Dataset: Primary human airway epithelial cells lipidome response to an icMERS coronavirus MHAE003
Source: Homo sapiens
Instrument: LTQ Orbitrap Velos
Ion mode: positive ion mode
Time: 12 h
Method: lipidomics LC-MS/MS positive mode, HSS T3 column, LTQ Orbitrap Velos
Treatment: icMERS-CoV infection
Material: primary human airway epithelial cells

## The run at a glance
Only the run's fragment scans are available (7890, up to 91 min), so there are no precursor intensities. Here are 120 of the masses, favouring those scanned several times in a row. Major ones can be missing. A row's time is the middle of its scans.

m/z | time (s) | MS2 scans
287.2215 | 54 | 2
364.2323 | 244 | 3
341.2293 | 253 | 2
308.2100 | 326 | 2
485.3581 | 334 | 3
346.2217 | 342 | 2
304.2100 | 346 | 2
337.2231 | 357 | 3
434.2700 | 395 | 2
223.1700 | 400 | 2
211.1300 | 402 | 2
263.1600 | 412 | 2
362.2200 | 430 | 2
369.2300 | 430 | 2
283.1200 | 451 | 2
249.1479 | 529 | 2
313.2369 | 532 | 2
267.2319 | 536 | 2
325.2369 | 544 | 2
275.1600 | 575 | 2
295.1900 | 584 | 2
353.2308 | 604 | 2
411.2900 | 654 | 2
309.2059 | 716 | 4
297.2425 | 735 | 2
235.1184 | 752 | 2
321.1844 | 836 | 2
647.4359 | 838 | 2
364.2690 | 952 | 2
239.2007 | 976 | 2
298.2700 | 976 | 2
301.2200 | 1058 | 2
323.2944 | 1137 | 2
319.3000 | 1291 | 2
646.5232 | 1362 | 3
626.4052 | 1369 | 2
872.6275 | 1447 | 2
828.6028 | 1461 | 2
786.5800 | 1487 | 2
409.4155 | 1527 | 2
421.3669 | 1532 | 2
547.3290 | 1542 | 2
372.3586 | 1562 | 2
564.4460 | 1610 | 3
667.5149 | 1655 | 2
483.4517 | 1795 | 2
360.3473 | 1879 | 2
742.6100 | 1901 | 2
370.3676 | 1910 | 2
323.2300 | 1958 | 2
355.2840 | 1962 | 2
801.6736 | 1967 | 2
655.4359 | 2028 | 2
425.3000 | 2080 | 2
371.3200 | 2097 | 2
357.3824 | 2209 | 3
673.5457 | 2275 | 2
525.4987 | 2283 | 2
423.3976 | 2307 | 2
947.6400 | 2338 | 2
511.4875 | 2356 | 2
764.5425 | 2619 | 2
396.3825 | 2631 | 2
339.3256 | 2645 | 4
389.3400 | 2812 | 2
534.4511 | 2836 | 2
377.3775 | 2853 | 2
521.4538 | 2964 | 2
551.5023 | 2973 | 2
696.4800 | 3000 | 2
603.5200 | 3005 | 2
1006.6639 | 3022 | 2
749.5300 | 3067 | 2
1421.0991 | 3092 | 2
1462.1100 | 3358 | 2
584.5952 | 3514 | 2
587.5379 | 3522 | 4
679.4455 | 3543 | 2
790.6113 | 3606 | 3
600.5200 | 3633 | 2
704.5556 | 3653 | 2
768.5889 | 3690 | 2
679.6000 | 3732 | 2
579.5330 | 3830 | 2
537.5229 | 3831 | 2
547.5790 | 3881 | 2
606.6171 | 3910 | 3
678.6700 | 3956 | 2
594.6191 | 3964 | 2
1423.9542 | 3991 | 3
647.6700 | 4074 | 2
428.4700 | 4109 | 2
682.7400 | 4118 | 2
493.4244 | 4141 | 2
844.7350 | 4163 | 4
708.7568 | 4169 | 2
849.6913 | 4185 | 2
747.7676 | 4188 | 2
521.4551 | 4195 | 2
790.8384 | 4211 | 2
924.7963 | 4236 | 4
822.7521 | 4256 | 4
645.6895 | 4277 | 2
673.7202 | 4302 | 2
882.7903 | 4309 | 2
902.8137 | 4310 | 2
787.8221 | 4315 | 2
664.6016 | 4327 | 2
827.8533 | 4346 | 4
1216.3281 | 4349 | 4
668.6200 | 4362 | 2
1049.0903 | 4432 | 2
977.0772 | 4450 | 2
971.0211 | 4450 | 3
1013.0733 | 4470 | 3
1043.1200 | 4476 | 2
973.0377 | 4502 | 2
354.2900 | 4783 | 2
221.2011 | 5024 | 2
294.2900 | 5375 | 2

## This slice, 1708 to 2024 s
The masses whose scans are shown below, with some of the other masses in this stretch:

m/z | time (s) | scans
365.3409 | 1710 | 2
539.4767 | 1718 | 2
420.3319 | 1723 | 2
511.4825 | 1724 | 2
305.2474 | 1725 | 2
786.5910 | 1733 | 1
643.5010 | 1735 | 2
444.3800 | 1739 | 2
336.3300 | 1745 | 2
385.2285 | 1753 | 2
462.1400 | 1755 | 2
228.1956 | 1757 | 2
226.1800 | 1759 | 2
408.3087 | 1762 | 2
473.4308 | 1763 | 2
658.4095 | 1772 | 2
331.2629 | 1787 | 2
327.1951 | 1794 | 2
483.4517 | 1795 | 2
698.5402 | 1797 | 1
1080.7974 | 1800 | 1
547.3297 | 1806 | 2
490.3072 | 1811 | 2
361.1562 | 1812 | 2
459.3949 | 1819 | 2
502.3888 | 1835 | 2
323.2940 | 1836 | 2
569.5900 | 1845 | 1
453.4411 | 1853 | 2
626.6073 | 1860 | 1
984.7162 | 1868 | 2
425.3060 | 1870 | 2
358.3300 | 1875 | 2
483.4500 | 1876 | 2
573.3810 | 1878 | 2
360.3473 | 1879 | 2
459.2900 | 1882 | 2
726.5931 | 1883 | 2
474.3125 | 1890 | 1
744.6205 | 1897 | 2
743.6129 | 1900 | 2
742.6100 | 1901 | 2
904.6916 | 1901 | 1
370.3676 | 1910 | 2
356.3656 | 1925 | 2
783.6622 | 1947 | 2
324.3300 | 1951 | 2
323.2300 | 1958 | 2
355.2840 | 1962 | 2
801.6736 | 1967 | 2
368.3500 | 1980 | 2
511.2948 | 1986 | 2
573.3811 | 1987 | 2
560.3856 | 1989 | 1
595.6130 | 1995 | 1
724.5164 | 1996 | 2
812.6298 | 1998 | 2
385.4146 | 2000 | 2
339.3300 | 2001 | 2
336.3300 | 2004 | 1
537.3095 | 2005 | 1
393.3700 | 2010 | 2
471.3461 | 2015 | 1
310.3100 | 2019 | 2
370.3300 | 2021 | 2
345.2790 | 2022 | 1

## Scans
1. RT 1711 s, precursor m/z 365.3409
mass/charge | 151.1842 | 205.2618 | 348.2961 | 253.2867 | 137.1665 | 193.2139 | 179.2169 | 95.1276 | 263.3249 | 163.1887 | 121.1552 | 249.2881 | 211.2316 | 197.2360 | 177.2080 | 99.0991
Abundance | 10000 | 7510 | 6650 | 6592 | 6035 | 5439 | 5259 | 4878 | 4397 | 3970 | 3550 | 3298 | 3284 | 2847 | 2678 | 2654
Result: Ion formula C24H45O2+; adduct and structure open. A better scan would help confirm this. Much of the strong signal is not assigned to this ion.

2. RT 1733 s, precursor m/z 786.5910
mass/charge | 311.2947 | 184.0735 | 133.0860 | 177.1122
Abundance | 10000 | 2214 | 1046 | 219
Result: [M+NH4]+ of C40H80O13; probably CCCCCCCCCCCCCCCCCC(=O)OCCOCCOCCOCCOCCOCCOCCOCCOCCOCCOCCO or a near isomer. Estimated probability 0.76.
Peak assignments: 133.0860 = C6H13O3+ | 311.2947 = C20H39O2+

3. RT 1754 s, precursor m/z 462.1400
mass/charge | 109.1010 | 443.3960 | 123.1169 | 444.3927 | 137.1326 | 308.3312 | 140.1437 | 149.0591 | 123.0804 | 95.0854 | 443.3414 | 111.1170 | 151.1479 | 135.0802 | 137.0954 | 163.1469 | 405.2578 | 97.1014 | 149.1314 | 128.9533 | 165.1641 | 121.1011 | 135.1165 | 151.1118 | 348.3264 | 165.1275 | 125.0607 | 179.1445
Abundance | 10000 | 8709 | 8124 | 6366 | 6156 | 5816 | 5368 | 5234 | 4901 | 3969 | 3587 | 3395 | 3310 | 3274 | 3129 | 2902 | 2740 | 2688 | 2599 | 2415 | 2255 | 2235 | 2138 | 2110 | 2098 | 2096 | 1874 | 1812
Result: Small ions: 165.1641 C12H21+, 165.1275 C11H17O+, 151.1479 C11H19+, 151.1118 C10H15O+, 140.1437 C9H18N+, 137.1326 C10H17+, 135.1165 C10H15+, 123.1169 C9H15+, 121.1011 C9H13+, 111.1170 C8H15+, 109.1010 C8H13+, 97.1014 C7H13+, 95.0854 C7H11+.

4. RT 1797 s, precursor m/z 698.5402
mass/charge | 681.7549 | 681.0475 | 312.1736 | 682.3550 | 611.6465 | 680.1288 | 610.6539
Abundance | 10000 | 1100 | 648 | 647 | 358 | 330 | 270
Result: Likely inorganic or metal-containing ion. Estimated probability 0.65.

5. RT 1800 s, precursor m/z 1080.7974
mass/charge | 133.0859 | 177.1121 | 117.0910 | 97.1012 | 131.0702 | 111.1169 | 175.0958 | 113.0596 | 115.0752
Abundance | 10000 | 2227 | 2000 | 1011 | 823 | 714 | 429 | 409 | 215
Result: C54H114NO19+; most likely C54H110O19 as [M+NH4]+. No structure assigned. Estimated probability 0.89.
Ranked candidates for C54H110O19 [M+NH4]+: CCCCCCCCCCCCCCCCCCOCCOCCOCCOCCOCCOCCOCCOCCOCCOCCOCCOCCOCCOCCOCCOCCOCCOCCO, p=50% | something else, p=50%
Peak assignments: 97.1012 = C7H13+ | 111.1169 = C8H15+ | 113.0596 = C6H9O2+ | 117.0910 = C6H13O2+ | 131.0702 = C6H11O3+ | 133.0859 = C6H13O3+ | 175.0958 = C8H15O4+ | 177.1121 = C8H17O4+

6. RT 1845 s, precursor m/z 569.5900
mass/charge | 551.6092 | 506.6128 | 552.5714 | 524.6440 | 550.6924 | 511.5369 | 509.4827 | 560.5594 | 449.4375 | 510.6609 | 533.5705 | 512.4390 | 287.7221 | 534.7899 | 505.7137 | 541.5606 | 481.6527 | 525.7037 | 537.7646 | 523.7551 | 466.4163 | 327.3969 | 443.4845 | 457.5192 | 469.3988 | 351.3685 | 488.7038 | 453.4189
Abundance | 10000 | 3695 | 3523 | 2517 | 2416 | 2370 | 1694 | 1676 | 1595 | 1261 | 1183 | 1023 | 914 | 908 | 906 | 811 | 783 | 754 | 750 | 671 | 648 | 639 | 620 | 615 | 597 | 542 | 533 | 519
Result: Likely inorganic or metal-containing ion. Estimated probability 0.65.

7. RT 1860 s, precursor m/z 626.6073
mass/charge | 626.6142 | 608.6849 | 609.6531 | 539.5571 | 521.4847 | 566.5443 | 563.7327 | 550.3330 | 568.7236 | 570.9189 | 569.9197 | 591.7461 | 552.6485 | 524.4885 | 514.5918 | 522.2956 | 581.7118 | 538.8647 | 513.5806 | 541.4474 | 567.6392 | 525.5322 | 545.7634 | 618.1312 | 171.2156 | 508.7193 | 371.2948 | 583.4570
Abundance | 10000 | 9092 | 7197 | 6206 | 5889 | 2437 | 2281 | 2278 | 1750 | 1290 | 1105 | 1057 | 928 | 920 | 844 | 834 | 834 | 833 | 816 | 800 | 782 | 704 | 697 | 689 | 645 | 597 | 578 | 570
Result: Likely inorganic or metal-containing ion. Estimated probability 0.65.

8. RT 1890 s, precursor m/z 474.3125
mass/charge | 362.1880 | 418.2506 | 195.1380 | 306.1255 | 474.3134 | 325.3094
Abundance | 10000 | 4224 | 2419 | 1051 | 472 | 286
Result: Mass differences fit C4H8 to 418.2506. Formula candidates: C28H45NO3P+ 0.26.

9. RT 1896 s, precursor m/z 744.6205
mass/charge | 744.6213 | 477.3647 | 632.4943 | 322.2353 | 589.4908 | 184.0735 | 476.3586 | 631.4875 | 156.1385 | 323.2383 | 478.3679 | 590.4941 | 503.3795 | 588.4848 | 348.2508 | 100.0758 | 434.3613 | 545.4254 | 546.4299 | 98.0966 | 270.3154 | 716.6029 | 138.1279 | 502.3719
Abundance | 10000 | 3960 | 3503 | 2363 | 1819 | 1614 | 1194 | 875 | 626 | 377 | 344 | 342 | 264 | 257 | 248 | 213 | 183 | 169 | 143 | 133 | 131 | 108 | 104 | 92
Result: Small ions: 156.1385 C9H18NO+, 100.0758 C5H10NO+.

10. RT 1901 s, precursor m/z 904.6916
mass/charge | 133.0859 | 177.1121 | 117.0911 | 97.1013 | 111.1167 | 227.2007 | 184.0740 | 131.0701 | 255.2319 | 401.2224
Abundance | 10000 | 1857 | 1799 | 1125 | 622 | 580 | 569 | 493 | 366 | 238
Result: Tentatively CCCCCCCCCCCCCCCCCCOCCOCCOCCOCCOCCOCCOCCOCCOCCOCCOCCOCCOCCOCCO or a related isomer (C46H94O15, [M+NH4]+). Estimated probability 0.58.
Peak assignments: 97.1013 = C7H13+ | 111.1167 = C8H15+ | 117.0911 = C6H13O2+ | 131.0701 = C6H11O3+ | 133.0859 = C6H13O3+ | 177.1121 = C8H17O4+ | 227.2007 = C14H27O2+

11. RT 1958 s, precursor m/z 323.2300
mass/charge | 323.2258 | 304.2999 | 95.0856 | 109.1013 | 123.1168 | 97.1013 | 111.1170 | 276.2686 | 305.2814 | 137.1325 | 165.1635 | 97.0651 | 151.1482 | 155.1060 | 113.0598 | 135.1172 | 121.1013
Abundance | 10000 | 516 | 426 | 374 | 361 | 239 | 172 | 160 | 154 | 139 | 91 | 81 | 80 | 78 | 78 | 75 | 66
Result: Small ions: 165.1635 C12H21+, 151.1482 C11H19+, 137.1325 C10H17+, 123.1168 C9H15+, 121.1013 C9H13+, 113.0598 C6H9O2+, 111.1170 C8H15+, 109.1013 C8H13+, 97.1013 C7H13+, 97.0651 C6H9O+, 95.0856 C7H11+.

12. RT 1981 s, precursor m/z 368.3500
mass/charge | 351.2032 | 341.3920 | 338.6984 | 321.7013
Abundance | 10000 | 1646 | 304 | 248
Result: Ion formula C23H46NO2+; adduct and structure open. A better scan would help confirm this. Much of the strong signal is not assigned to this ion.

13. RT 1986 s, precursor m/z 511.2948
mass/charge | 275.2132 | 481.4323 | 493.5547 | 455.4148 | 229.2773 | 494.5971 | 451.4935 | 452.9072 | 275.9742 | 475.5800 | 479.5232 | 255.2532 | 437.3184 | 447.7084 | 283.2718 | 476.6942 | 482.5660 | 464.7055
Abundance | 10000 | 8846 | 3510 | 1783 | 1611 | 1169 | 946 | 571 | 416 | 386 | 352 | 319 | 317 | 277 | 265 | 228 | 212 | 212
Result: Tentative composition C30H40FN2O4+.

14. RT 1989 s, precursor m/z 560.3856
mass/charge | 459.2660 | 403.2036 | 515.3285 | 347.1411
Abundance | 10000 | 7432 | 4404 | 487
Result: Mass differences fit C2H7N to 515.3285. Formula candidates: C33H55NO4P+ 0.27.

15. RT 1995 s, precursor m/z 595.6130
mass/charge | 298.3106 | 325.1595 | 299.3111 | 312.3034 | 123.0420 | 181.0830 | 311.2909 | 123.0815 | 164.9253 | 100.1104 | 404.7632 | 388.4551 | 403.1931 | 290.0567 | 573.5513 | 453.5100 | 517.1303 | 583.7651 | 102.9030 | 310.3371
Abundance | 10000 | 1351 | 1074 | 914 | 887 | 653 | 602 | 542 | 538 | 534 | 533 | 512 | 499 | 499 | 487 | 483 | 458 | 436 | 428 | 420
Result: Tentative composition C38H79N2O2+. Estimated probability 0.79.
Peak assignments: 123.0815 = C8H11O+ | 298.3106 = C19H40NO+

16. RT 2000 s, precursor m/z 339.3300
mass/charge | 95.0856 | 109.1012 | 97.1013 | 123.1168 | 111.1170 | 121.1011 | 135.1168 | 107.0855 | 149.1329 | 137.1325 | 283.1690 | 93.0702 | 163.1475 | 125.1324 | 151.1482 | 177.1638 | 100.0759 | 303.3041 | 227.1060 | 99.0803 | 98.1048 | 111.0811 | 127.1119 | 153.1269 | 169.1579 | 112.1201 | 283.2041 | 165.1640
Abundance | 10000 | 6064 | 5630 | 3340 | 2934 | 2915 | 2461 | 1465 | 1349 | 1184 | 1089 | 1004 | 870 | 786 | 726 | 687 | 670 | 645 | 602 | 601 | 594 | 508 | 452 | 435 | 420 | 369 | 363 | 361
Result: Small ions: 137.1325 C10H17+, 135.1168 C10H15+, 125.1324 C9H17+, 123.1168 C9H15+, 121.1011 C9H13+, 111.1170 C8H15+, 111.0811 C7H11O+, 109.1012 C8H13+, 107.0855 C8H11+, 100.0759 C5H10NO+, 97.1013 C7H13+, 95.0856 C7H11+, 93.0702 C7H9+.

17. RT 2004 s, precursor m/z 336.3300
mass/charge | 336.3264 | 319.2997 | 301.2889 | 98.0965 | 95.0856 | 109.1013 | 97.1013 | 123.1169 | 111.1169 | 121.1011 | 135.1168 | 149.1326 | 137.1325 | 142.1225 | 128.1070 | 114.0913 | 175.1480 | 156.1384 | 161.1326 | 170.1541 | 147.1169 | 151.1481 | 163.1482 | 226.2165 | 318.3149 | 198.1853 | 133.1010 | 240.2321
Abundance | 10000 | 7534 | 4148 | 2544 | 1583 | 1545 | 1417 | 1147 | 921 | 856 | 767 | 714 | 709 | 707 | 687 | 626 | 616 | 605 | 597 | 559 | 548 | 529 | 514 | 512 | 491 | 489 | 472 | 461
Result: Small ions: 135.1168 C10H15+, 133.1010 C10H13+, 128.1070 C7H14NO+, 123.1169 C9H15+, 121.1011 C9H13+, 114.0913 C6H12NO+, 111.1169 C8H15+, 109.1013 C8H13+, 98.0965 C6H12N+, 97.1013 C7H13+, 95.0856 C7H11+.

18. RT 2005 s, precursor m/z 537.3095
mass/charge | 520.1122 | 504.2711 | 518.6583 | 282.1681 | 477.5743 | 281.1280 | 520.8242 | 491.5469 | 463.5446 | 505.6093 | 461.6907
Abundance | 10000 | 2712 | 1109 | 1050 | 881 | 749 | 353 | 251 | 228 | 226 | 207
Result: Likely siloxane background ion. A better scan would help confirm this. Estimated probability 0.93.

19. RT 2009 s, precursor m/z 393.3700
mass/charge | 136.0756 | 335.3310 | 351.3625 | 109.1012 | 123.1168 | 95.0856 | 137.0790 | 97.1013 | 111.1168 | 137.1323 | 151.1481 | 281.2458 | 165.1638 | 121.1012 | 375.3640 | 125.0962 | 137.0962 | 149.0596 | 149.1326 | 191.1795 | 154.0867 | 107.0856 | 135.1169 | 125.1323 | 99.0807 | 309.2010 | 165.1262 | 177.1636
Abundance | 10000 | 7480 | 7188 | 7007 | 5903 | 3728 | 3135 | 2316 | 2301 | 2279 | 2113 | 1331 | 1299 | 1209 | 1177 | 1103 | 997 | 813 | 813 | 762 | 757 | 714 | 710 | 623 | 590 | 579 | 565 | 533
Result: Small ions: 165.1638 C12H21+, 154.0867 C8H12NO2+, 151.1481 C11H19+, 149.1326 C11H17+, 137.1323 C10H17+, 137.0962 C9H13O+, 135.1169 C10H15+, 125.1323 C9H17+, 125.0962 C8H13O+, 123.1168 C9H15+, 121.1012 C9H13+, 111.1168 C8H15+, 109.1012 C8H13+, 107.0856 C8H11+, 99.0807 C6H11O+, 97.1013 C7H13+, 95.0856 C7H11+.

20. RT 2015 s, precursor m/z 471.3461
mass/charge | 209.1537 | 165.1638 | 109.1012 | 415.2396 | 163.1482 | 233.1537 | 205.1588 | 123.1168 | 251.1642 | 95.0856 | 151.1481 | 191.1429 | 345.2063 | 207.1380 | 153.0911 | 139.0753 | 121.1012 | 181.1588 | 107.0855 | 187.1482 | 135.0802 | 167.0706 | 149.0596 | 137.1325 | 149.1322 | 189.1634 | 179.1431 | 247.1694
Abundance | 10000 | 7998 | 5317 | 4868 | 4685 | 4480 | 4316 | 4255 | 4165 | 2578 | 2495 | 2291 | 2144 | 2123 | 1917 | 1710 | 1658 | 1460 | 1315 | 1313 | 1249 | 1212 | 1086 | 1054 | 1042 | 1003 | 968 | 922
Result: C30H47O4+; most likely C30H46O4 as [M+H]+. No structure assigned. Estimated probability 0.81.
Peak assignments: 95.0856 = C7H11+ | 107.0855 = C8H11+ | 109.1012 = C8H13+ | 121.1012 = C9H13+ | 123.1168 = C9H15+ | 135.0802 = C9H11O+ | 137.1325 = C10H17+ | 139.0753 = C8H11O2+ | 149.0596 = C9H9O2+ | 149.1322 = C11H17+ | 151.1481 = C11H19+ | 153.0911 = C9H13O2+ | 163.1482 = C12H19+ | 165.1638 = C12H21+ | 167.0706 = C9H11O3+ | 179.1431 = C12H19O+ | 181.1588 = C12H21O+ | 187.1482 = C14H19+ | 189.1634 = C14H21+ | 191.1429 = C13H19O+ | 205.1588 = C14H21O+ | 207.1380 = C13H19O2+ | 209.1537 = C13H21O2+ | 233.1537 = C15H21O2+ | 247.1694 = C16H23O2+ | 251.1642 = C15H23O3+ | 345.2063 = C21H29O4+

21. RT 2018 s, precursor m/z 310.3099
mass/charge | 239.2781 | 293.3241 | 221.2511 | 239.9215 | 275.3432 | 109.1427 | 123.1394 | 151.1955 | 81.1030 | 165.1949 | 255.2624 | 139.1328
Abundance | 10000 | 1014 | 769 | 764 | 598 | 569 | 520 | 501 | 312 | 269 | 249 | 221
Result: Ion formula C20H40NO+; adduct and structure open. A better scan would help confirm this. Much of the strong signal is not assigned to this ion.

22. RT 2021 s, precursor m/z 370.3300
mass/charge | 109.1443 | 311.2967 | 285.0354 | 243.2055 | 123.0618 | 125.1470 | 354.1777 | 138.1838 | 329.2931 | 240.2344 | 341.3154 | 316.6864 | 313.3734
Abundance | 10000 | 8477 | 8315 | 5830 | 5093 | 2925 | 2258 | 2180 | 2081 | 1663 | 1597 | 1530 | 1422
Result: Tentative composition C22H44NO3+. A better scan would help confirm this. Much of the strong signal is not assigned to this ion.

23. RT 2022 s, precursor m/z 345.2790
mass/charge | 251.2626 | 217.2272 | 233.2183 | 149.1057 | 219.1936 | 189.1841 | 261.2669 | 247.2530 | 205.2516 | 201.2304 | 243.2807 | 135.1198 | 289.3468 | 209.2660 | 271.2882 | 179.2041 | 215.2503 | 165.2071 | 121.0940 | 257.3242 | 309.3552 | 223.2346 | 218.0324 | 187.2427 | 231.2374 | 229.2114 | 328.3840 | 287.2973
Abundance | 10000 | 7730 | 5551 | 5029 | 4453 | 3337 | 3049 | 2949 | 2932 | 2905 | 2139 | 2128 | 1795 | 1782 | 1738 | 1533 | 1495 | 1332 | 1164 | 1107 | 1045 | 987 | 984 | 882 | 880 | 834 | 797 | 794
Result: Tentative composition C23H37O2+. A better scan would help confirm this. Much of the strong signal is not assigned to this ion.

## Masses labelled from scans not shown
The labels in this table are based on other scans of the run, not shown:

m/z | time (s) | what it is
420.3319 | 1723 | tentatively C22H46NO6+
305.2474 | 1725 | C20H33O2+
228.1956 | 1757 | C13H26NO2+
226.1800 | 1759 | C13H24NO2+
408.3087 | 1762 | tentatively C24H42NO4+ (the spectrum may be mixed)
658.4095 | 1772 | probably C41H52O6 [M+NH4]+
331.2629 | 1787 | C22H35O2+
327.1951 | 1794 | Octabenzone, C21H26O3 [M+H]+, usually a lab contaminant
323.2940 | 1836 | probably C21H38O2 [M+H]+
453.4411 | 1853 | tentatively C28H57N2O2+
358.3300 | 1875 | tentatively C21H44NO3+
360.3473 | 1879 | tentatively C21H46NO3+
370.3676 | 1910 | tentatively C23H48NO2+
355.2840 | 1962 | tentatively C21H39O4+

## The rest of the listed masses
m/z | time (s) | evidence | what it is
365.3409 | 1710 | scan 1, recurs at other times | probably C24H45O2+ (the spectrum may be mixed) (perhaps background, or a peak's tail)
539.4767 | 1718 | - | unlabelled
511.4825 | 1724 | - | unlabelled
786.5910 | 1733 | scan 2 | likely CCCCCCCCCCCCCCCCCC(=O)OCCOCCOCCOCCOCCOCCOCCOCCOCCOCCOCCO or an isomer, C40H80O13 [M+NH4]+, usually a lab contaminant
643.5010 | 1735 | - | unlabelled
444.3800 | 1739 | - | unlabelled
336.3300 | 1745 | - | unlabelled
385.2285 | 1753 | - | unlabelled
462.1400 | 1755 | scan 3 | unlabelled
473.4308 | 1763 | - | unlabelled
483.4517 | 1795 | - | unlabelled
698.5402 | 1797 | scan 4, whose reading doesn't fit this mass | unlabelled
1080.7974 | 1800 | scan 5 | probably C54H110O19 [M+NH4]+
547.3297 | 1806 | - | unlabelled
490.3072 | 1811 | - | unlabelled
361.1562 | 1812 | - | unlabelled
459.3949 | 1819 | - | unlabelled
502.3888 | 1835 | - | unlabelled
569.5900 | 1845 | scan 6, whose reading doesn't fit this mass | unlabelled
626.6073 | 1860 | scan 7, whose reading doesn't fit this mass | unlabelled
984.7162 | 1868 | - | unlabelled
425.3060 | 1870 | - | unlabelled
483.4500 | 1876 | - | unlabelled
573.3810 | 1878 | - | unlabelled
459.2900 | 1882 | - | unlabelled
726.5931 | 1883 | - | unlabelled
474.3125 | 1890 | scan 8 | unlabelled
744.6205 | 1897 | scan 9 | unlabelled
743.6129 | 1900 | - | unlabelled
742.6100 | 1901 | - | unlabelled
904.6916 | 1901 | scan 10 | tentatively CCCCCCCCCCCCCCCCCCOCCOCCOCCOCCOCCOCCOCCOCCOCCOCCOCCOCCOCCOCCO or an isomer, C46H94O15 [M+NH4]+, usually a lab contaminant
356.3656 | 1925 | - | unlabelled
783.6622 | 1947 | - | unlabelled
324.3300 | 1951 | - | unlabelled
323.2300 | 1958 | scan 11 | unlabelled
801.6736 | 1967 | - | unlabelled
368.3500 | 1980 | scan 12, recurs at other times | probably C23H46NO2+ (the spectrum may be mixed) (perhaps background, or a peak's tail)
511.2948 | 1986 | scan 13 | tentatively C30H40FN2O4+
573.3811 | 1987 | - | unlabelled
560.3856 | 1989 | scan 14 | unlabelled
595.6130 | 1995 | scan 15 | tentatively C38H79N2O2+
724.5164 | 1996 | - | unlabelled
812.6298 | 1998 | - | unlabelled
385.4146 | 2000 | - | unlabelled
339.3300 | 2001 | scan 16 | unlabelled
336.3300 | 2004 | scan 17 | unlabelled
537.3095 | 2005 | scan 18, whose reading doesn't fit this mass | unlabelled
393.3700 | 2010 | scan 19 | unlabelled
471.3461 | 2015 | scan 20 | probably C30H46O4 [M+H]+
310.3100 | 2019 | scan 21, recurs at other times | probably C20H40NO+ (the spectrum may be mixed) (perhaps background, or a peak's tail)
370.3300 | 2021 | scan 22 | tentatively C22H44NO3+ (the spectrum may be mixed)
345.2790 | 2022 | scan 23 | tentatively C23H37O2+ (the spectrum may be mixed)